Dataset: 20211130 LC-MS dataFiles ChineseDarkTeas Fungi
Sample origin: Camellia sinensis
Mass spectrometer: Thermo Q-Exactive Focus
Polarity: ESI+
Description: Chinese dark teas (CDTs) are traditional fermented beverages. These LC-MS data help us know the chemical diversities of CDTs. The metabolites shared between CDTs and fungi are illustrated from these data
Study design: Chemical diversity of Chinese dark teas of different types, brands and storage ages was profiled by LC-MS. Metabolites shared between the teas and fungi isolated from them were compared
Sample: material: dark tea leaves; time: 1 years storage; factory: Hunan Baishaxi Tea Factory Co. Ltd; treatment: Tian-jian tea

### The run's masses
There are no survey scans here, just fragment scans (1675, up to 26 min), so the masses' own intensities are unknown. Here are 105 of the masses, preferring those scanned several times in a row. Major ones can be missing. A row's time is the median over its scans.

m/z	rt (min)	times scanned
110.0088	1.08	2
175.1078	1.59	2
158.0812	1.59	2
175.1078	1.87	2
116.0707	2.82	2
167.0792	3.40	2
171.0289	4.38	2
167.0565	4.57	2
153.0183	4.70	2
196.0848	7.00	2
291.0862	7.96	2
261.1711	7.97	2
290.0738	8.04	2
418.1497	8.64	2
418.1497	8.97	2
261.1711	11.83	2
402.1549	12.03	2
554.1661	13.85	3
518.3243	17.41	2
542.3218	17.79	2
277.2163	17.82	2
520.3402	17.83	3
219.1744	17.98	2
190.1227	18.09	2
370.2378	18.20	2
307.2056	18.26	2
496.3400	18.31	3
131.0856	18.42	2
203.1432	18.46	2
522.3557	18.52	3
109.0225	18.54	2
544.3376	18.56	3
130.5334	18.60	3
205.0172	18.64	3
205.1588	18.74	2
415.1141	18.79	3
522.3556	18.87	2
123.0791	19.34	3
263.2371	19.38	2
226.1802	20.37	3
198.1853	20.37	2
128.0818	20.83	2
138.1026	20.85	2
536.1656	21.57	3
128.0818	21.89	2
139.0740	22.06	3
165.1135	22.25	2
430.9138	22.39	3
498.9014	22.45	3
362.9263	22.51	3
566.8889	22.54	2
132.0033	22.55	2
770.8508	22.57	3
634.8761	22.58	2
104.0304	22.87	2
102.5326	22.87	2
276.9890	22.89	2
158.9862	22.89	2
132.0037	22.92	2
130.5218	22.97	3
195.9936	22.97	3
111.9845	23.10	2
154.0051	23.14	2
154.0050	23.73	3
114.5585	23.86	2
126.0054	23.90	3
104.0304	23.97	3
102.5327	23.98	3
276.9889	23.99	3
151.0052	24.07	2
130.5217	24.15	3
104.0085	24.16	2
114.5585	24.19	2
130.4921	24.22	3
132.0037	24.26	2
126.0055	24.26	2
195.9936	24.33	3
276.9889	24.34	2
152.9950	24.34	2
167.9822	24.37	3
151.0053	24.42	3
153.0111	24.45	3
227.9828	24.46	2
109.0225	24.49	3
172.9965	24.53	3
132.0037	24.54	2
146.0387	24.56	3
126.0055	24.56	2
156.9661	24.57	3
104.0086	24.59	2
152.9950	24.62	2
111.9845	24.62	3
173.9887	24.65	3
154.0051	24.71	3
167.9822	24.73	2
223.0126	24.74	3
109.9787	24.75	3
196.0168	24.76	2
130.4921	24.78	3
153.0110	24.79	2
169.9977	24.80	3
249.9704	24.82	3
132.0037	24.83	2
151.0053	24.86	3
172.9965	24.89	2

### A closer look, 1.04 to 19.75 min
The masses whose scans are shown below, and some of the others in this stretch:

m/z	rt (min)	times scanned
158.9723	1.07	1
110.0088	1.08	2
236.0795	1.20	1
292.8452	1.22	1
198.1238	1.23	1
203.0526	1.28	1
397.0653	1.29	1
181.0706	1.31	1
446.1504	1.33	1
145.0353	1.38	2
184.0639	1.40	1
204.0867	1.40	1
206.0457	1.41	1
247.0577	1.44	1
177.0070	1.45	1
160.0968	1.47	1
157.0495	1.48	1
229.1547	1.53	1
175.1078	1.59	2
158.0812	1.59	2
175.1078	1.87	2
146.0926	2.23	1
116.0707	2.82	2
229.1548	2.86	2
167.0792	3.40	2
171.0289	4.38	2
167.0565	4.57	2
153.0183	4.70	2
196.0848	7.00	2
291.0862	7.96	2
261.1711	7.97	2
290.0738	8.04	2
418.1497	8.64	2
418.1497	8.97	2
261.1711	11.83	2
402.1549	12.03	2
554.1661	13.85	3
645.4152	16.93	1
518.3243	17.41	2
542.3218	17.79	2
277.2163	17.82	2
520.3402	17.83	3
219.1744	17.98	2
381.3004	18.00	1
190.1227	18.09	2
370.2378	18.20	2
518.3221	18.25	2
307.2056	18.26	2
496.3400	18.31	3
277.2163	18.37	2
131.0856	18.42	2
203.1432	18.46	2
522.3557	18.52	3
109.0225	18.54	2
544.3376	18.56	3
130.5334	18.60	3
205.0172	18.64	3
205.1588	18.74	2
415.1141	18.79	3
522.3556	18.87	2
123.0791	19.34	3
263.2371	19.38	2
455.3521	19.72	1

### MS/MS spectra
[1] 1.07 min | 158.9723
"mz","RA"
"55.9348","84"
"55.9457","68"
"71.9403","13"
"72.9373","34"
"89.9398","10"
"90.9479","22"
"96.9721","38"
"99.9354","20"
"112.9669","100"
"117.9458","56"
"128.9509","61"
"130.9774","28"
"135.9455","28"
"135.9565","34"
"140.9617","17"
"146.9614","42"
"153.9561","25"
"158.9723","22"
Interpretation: Reads as inorganic or metal-containing ion.

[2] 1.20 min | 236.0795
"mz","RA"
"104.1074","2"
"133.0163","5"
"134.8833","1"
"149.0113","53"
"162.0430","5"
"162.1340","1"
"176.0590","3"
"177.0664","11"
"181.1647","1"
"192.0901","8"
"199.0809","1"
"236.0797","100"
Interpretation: [M+K]+ of C9H15N3O2; best candidate, uncertain: Hercynine, C[N+](C)(C)C(Cc1cnc[nH]1)C(=O)[O-]. Likely class: Carboxylic acids and derivatives. This ion alone may not settle the call.
Peak assignments: 133.0163 C5H6KN2+; 149.0113 C5H6KN2O+ loss of C4H9NO; 162.0430 C6H9KN3+ loss of C3H6O2; 176.0590 C7H11KN3+ loss of C2H4O2; 192.0901 C8H15KN3+ loss of CO2; 236.0797 precursor

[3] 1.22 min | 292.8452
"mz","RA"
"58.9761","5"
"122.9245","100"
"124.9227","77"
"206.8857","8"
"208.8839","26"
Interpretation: Reads as inorganic or metal-containing ion.

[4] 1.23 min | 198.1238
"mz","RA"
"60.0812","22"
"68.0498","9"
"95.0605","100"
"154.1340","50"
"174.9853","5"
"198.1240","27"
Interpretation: Appears at about the same time as scan 2, and the two masses fit one molecule, C9H15N3O2, as [M+K]+ there and [M+H]+ here. Likely Hercynine, C[N+](C)(C)C(Cc1cnc[nH]1)C(=O)[O-] (C9H15N3O2, [M+H]+). Likely class: Carboxylic acids and derivatives.
Ranked candidates for C9H15N3O2 [M+H]+: Hercynine, C[N+](C)(C)C(Cc1cnc[nH]1)C(=O)[O-], p=0.71; something else, p=0.29
Peak assignments: 60.0812 C3H10N+ protonated trimethylamine; 68.0498 C4H6N+; 95.0605 C5H7N2+; 154.1340 C8H16N3+ loss of CO2; 198.1240 precursor

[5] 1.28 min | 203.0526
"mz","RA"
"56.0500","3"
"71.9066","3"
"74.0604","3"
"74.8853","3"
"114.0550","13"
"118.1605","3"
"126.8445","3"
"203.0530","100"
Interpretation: Tentative composition C6H12NaO6+. This scan alone may not settle the call.

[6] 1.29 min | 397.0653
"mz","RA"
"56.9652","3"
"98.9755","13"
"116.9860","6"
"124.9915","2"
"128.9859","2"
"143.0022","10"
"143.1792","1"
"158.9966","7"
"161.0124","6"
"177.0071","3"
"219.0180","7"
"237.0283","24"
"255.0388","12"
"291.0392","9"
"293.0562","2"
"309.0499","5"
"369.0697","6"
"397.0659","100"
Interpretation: Probably not a sample metabolite as such: calcium adduct ion, CaC12H21O12+.

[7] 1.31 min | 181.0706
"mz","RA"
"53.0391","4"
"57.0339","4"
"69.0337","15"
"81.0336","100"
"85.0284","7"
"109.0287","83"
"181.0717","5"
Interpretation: [M+H]+ of C6H12O6. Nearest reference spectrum myo-Inositol, OC1C(O)C(O)C(O)C(O)C1O; the fit is partial, so an isomer is as likely. Compound class: Organooxygen compounds.
Peak assignments: 57.0339 C3H5O+; 69.0337 C4H5O+; 81.0336 C5H5O+; 85.0284 C4H5O2+; 109.0287 C6H5O2+; 181.0717 precursor

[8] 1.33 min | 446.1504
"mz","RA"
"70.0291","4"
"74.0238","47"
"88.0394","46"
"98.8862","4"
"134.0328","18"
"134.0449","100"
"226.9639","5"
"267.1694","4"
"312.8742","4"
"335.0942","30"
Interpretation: Low-mass fragments fit 88.0394 C3H6NO2+, 74.0238 C2H4NO2+.

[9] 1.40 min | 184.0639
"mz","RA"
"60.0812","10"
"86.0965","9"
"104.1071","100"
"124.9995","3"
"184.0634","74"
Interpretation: Ion formula C5H14NO4S+; adduct and structure open. Likely class: Organic sulfuric acids and derivatives.
Peak assignments: 60.0812 C3H10N+; 86.0965 C5H12N+ loss of H2O4S; 104.1071 C5H14NO+ loss of SO3; 184.0634 precursor

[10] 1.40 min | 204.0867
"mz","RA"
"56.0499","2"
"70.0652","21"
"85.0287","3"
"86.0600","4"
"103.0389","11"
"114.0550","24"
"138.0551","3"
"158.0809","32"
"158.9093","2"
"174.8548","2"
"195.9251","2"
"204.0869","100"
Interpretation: [M+H]+ of C8H13NO5; best candidate, uncertain: 1-(3-carboxy-3-hydroxypropyl)azetidine-2-carboxylic acid, O=C(O)C(O)CCN1CCC1C(=O)O. Likely class: Carboxylic acids and derivatives.
Ranked candidates for C8H13NO5 [M+H]+: 1-(3-carboxy-3-hydroxypropyl)azetidine-2-carboxylic acid, O=C(O)C(O)CCN1CCC1C(=O)O, p=0.58; 2-hydroxy-4-(4-hydroxy-2-oxopyrrolidin-1-yl)butanoic acid, O=C(O)C(O)CCN1CC(O)CC1=O, p=0.03; something else, p=0.39
Peak assignments: 56.0499 C3H6N+; 70.0652 C4H8N+; 85.0287 C4H5O2+; 86.0600 C4H8NO+; 103.0389 C4H7O3+; 114.0550 C5H8NO2+ loss of C3H6O3; 138.0551 C7H8NO2+; 158.0809 C7H12NO3+ loss of CH2O2; 204.0869 precursor

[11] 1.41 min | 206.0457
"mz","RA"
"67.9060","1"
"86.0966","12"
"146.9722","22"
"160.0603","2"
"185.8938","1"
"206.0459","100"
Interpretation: Ion C5H13NNaO4S+, likely [M+Na]+ of C5H13NO4S; structure open. Likely class: Organic sulfuric acids and derivatives.
Ranked candidates for C5H13NO4S [M+Na]+: choline sulfate, C[N+](C)(C)CCOS(=O)(=O)[O-], p=0.18; something else, p=0.82
Peak assignments: 86.0966 C5H12N+; 146.9722 C2H4NaO4S+ loss of C3H9N; 206.0459 precursor

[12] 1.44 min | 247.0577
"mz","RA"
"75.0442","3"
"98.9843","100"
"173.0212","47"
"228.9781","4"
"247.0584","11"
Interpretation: Likely glycero-3-phospho-(1'-glycerol), O=P(O)(OCC(O)CO)OCC(O)CO (C6H15O8P, [M+H]+).
Ranked candidates for C6H15O8P [M+H]+: glycero-3-phospho-(1'-glycerol), O=P(O)(OCC(O)CO)OCC(O)CO, p=0.72; O=P(O)(OCC(O)CO)OC(CO)CO, p=0.04; something else, p=0.24
Peak assignments: 98.9843 H4O4P+; 173.0212 C3H10O6P+ loss of C3H6O2; 247.0584 precursor

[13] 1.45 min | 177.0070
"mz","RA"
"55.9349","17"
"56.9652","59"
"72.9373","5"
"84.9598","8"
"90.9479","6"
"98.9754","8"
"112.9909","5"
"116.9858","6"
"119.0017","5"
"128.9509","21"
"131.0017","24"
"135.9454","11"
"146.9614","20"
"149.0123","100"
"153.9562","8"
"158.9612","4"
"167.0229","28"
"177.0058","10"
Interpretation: Reads as metal adduct ion.

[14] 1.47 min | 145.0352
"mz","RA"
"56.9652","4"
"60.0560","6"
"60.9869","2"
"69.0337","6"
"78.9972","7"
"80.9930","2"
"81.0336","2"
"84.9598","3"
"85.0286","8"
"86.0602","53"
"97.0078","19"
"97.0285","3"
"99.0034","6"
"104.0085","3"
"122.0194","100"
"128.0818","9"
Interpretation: Low-mass fragments fit 85.0286 C4H5O2+, 69.0337 C4H5O+.

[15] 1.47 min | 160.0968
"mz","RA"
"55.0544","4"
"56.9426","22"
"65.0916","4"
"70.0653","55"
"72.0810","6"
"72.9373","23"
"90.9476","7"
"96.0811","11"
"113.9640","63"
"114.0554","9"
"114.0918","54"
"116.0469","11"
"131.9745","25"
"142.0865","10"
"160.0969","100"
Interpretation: Ion C7H14NO3+, likely [M+H]+ of C7H13NO3; structure open.
Ranked candidates for C7H13NO3 [M+H]+: Medicanine, O=C(O)C1CCN1CCCO, p=0.42; 1-(2-hydroxyethyl)pyrrolidine-2-carboxylic acid, O=C(O)C1CCCN1CCO, p=0.06; 1-(1-hydroxyethyl)pyrrolidine-2-carboxylic acid, CC(O)N1CCCC1C(=O)O, p=0.05; something else, p=0.47
Peak assignments: 55.0544 C4H7+; 70.0653 C4H8N+ loss of C3H6O3; 72.0810 C4H10N+ loss of C3H4O3; 96.0811 C6H10N+ loss of CH2O2 + H2O; 114.0554 C5H8NO2+ loss of C2H6O; 114.0918 C6H12NO+ loss of CH2O2; 142.0865 C7H12NO2+ loss of H2O; 160.0969 precursor

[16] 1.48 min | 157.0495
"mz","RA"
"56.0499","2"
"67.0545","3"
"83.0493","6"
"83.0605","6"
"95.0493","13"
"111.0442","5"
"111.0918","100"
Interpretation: Ion formula C7H9O4+; adduct and structure open. May be an in-source fragment. Some main peaks are unassigned, so the spectrum may be mixed.

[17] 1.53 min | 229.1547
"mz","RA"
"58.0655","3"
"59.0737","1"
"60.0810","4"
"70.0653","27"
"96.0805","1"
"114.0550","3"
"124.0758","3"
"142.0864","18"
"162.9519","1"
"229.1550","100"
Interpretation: Tentatively Tmap, CC(C(=O)N1CCCC1C(=O)[O-])[N+](C)(C)C or a related isomer (C11H21N2O3, [M]+). Likely class: Carboxylic acids and derivatives.
Ranked candidates for C11H20N2O3 [M]+: Tmap, CC(C(=O)N1CCCC1C(=O)[O-])[N+](C)(C)C, p=0.45; something else, p=0.55
Peak assignments: 58.0655 C3H8N+; 60.0810 C3H10N+; 70.0653 C4H8N+; 114.0550 C5H8NO2+; 124.0758 C7H10NO+; 142.0864 C7H12NO2+ loss of C4H9NO; 229.1550 precursor

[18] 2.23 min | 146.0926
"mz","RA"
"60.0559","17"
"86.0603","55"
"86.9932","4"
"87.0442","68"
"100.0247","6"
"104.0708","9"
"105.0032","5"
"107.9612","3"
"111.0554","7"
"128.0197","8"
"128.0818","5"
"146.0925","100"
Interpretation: Ion C5H12N3O2+, likely [M+H]+ of C5H11N3O2; structure open.
Ranked candidates for C5H11N3O2 [M+H]+: 4-guanidinobutanoic acid, NC(N)=NCCCC(=O)O, p=0.27; 4-(hydrazinylmethylideneamino)butanoic acid, NN=CNCCCC(=O)O, p=0.21; something else, p=0.52
Peak assignments: 86.0603 C4H8NO+ loss of CH4N2O; 87.0442 C4H7O2+ loss of CH5N3; 104.0708 C4H10NO2+ loss of CH2N2; 111.0554 C5H7N2O+ loss of H2O + NH3; 128.0818 C5H10N3O+ loss of H2O; 146.0925 precursor

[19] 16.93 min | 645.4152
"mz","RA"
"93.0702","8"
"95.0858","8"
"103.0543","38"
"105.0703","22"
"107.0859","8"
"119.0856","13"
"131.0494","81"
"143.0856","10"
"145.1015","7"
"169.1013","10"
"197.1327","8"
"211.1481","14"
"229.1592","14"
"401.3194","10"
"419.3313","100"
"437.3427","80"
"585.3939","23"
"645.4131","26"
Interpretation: Ion formula C41H57O6+; adduct and structure open.
Peak assignments: 93.0702 C7H9+; 95.0858 C7H11+; 103.0543 C8H7+; 105.0703 C8H9+; 107.0859 C8H11+; 119.0856 C9H11+; 131.0494 C9H7O+; 143.0856 C11H11+; 145.1015 C11H13+; 169.1013 C13H13+; 197.1327 C15H17+; 211.1481 C16H19+; 229.1592 C16H21O+; 419.3313 C30H43O+; 437.3427 C30H45O2+; 585.3939 C39H53O4+ loss of C2H4O2; 645.4131 precursor

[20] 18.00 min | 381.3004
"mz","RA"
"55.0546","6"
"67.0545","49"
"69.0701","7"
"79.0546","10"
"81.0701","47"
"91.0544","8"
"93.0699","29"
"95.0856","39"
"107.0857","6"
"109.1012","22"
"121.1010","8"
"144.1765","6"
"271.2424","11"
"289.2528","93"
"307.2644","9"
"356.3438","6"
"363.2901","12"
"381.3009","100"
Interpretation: Ion formula C23H41O4+; adduct and structure open.
Peak assignments: 55.0546 C4H7+; 67.0545 C5H7+; 69.0701 C5H9+; 79.0546 C6H7+; 81.0701 C6H9+; 91.0544 C7H7+; 93.0699 C7H9+; 95.0856 C7H11+; 107.0857 C8H11+; 109.1012 C8H13+; 121.1010 C9H13+; 271.2424 C20H31+; 289.2528 C20H33O+ loss of C3H8O3; 307.2644 C20H35O2+ loss of C3H6O2; 363.2901 C23H39O3+ loss of H2O; 381.3009 precursor

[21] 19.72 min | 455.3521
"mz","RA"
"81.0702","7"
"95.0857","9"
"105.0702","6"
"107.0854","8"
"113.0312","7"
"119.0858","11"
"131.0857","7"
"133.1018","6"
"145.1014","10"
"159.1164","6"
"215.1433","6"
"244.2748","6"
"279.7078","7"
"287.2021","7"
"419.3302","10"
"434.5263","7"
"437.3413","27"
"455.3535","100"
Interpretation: Ion formula C30H47O3+; adduct and structure open. Likely class: Prenol lipids.
Peak assignments: 81.0702 C6H9+; 95.0857 C7H11+; 105.0702 C8H9+; 107.0854 C8H11+; 119.0858 C9H11+; 131.0857 C10H11+; 133.1018 C10H13+; 145.1014 C11H13+; 159.1164 C12H15+; 215.1433 C15H19O+; 437.3413 C30H45O2+ loss of H2O; 455.3535 precursor

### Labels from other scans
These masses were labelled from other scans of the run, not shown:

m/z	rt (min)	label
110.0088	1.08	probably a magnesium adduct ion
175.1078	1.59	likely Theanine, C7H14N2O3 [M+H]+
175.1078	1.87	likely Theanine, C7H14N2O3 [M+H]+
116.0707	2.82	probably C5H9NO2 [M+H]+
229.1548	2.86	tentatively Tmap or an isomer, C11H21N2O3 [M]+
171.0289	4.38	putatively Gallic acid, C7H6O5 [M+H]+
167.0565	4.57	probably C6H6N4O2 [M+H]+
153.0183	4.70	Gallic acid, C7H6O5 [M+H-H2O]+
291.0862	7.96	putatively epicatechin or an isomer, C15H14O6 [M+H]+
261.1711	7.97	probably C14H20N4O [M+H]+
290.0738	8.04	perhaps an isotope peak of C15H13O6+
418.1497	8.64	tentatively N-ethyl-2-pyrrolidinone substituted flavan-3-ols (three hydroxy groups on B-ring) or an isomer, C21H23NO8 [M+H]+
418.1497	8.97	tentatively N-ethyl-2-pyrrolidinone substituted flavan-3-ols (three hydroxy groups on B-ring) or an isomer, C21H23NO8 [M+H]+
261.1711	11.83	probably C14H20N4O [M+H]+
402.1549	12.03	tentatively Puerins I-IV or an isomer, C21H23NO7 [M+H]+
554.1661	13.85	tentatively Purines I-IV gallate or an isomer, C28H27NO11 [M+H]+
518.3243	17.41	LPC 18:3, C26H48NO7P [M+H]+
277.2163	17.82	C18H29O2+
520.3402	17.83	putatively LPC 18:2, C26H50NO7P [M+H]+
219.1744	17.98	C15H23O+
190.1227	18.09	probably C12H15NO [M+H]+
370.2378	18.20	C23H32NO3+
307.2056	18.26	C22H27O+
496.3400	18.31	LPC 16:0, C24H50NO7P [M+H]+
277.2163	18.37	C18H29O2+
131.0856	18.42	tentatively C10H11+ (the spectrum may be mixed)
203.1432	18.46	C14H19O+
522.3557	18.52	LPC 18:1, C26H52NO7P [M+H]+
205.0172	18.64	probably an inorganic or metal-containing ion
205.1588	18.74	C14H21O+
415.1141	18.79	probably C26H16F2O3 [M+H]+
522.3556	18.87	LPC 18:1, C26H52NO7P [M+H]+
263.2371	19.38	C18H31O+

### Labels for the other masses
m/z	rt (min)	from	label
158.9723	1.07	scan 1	probably an inorganic or metal-containing ion
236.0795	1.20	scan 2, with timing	probably [M+K]+ of the molecule that gives 198.1238 (likely Hercynine)
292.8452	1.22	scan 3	probably an inorganic or metal-containing ion
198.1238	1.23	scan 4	likely Hercynine, C9H15N3O2 [M+H]+
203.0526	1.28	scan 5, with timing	probably [M+Na]+ of the molecule that gives 181.0706 (tentatively myo-Inositol or an isomer)
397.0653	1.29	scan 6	probably a calcium adduct ion
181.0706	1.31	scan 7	tentatively myo-Inositol or an isomer, C6H12O6 [M+H]+
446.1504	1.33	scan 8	unknown
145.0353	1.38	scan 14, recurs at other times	unknown (perhaps background, or a peak's tail)
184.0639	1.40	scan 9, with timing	probably [M+H]+ of the molecule that gives 206.0457 (C5H13NO4S)
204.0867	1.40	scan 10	tentatively 1-(3-carboxy-3-hydroxypropyl)azetidine-2-carboxylic acid, C8H13NO5 [M+H]+
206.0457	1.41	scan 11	probably C5H13NO4S [M+Na]+
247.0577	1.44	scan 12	likely glycero-3-phospho-(1'-glycerol), C6H15O8P [M+H]+
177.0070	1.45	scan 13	probably a metal adduct ion
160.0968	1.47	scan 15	probably C7H13NO3 [M+H]+
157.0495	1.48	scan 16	probably C7H9O4+ (the spectrum may be mixed)
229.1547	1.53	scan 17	tentatively Tmap or an isomer, C11H21N2O3 [M]+
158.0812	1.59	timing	probably [M+H-NH3]+ of the molecule that gives 175.1078 (likely Theanine)
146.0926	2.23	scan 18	probably C5H11N3O2 [M+H]+
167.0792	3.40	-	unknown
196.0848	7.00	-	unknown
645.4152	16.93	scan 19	C41H57O6+
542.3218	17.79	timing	probably [M+Na]+ of the molecule that gives 520.3402 (putatively LPC 18:2)
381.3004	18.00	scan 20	C23H41O4+
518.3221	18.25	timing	probably [M+Na]+ of the molecule that gives 496.3400 (LPC 16:0)
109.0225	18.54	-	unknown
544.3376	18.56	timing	probably [M+Na]+ of the molecule that gives 522.3557 (LPC 18:1)
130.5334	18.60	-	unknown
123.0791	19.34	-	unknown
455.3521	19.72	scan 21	C30H47O3+

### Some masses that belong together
- At 1.23 min, 2 masses probably come from one molecule, likely Hercynine (C9H15N3O2): 198.1238 [M+H]+ and 236.0795 [M+K]+.
- At 1.31 min, 2 masses probably come from one molecule, tentatively myo-Inositol or an isomer (C6H12O6): 181.0706 [M+H]+ and 203.0526 [M+Na]+.
- At 1.41 min, 2 masses probably come from one molecule, C5H13NO4S: 206.0457 [M+Na]+ and 184.0639 [M+H]+.
- At 1.59 min, 2 masses probably come from one molecule, likely Theanine (C7H14N2O3): 175.1078 [M+H]+ and 158.0812 [M+H-NH3]+.
- At 17.83 min, 2 masses probably come from one molecule, putatively LPC 18:2 (C26H50NO7P): 520.3402 [M+H]+ and 542.3218 [M+Na]+.
- At 18.31 min, 2 masses probably come from one molecule, LPC 16:0 (C24H50NO7P): 496.3400 [M+H]+ and 518.3221 [M+Na]+.
- At 18.52 min, 2 masses probably come from one molecule, LPC 18:1 (C26H52NO7P): 522.3557 [M+H]+ and 544.3376 [M+Na]+.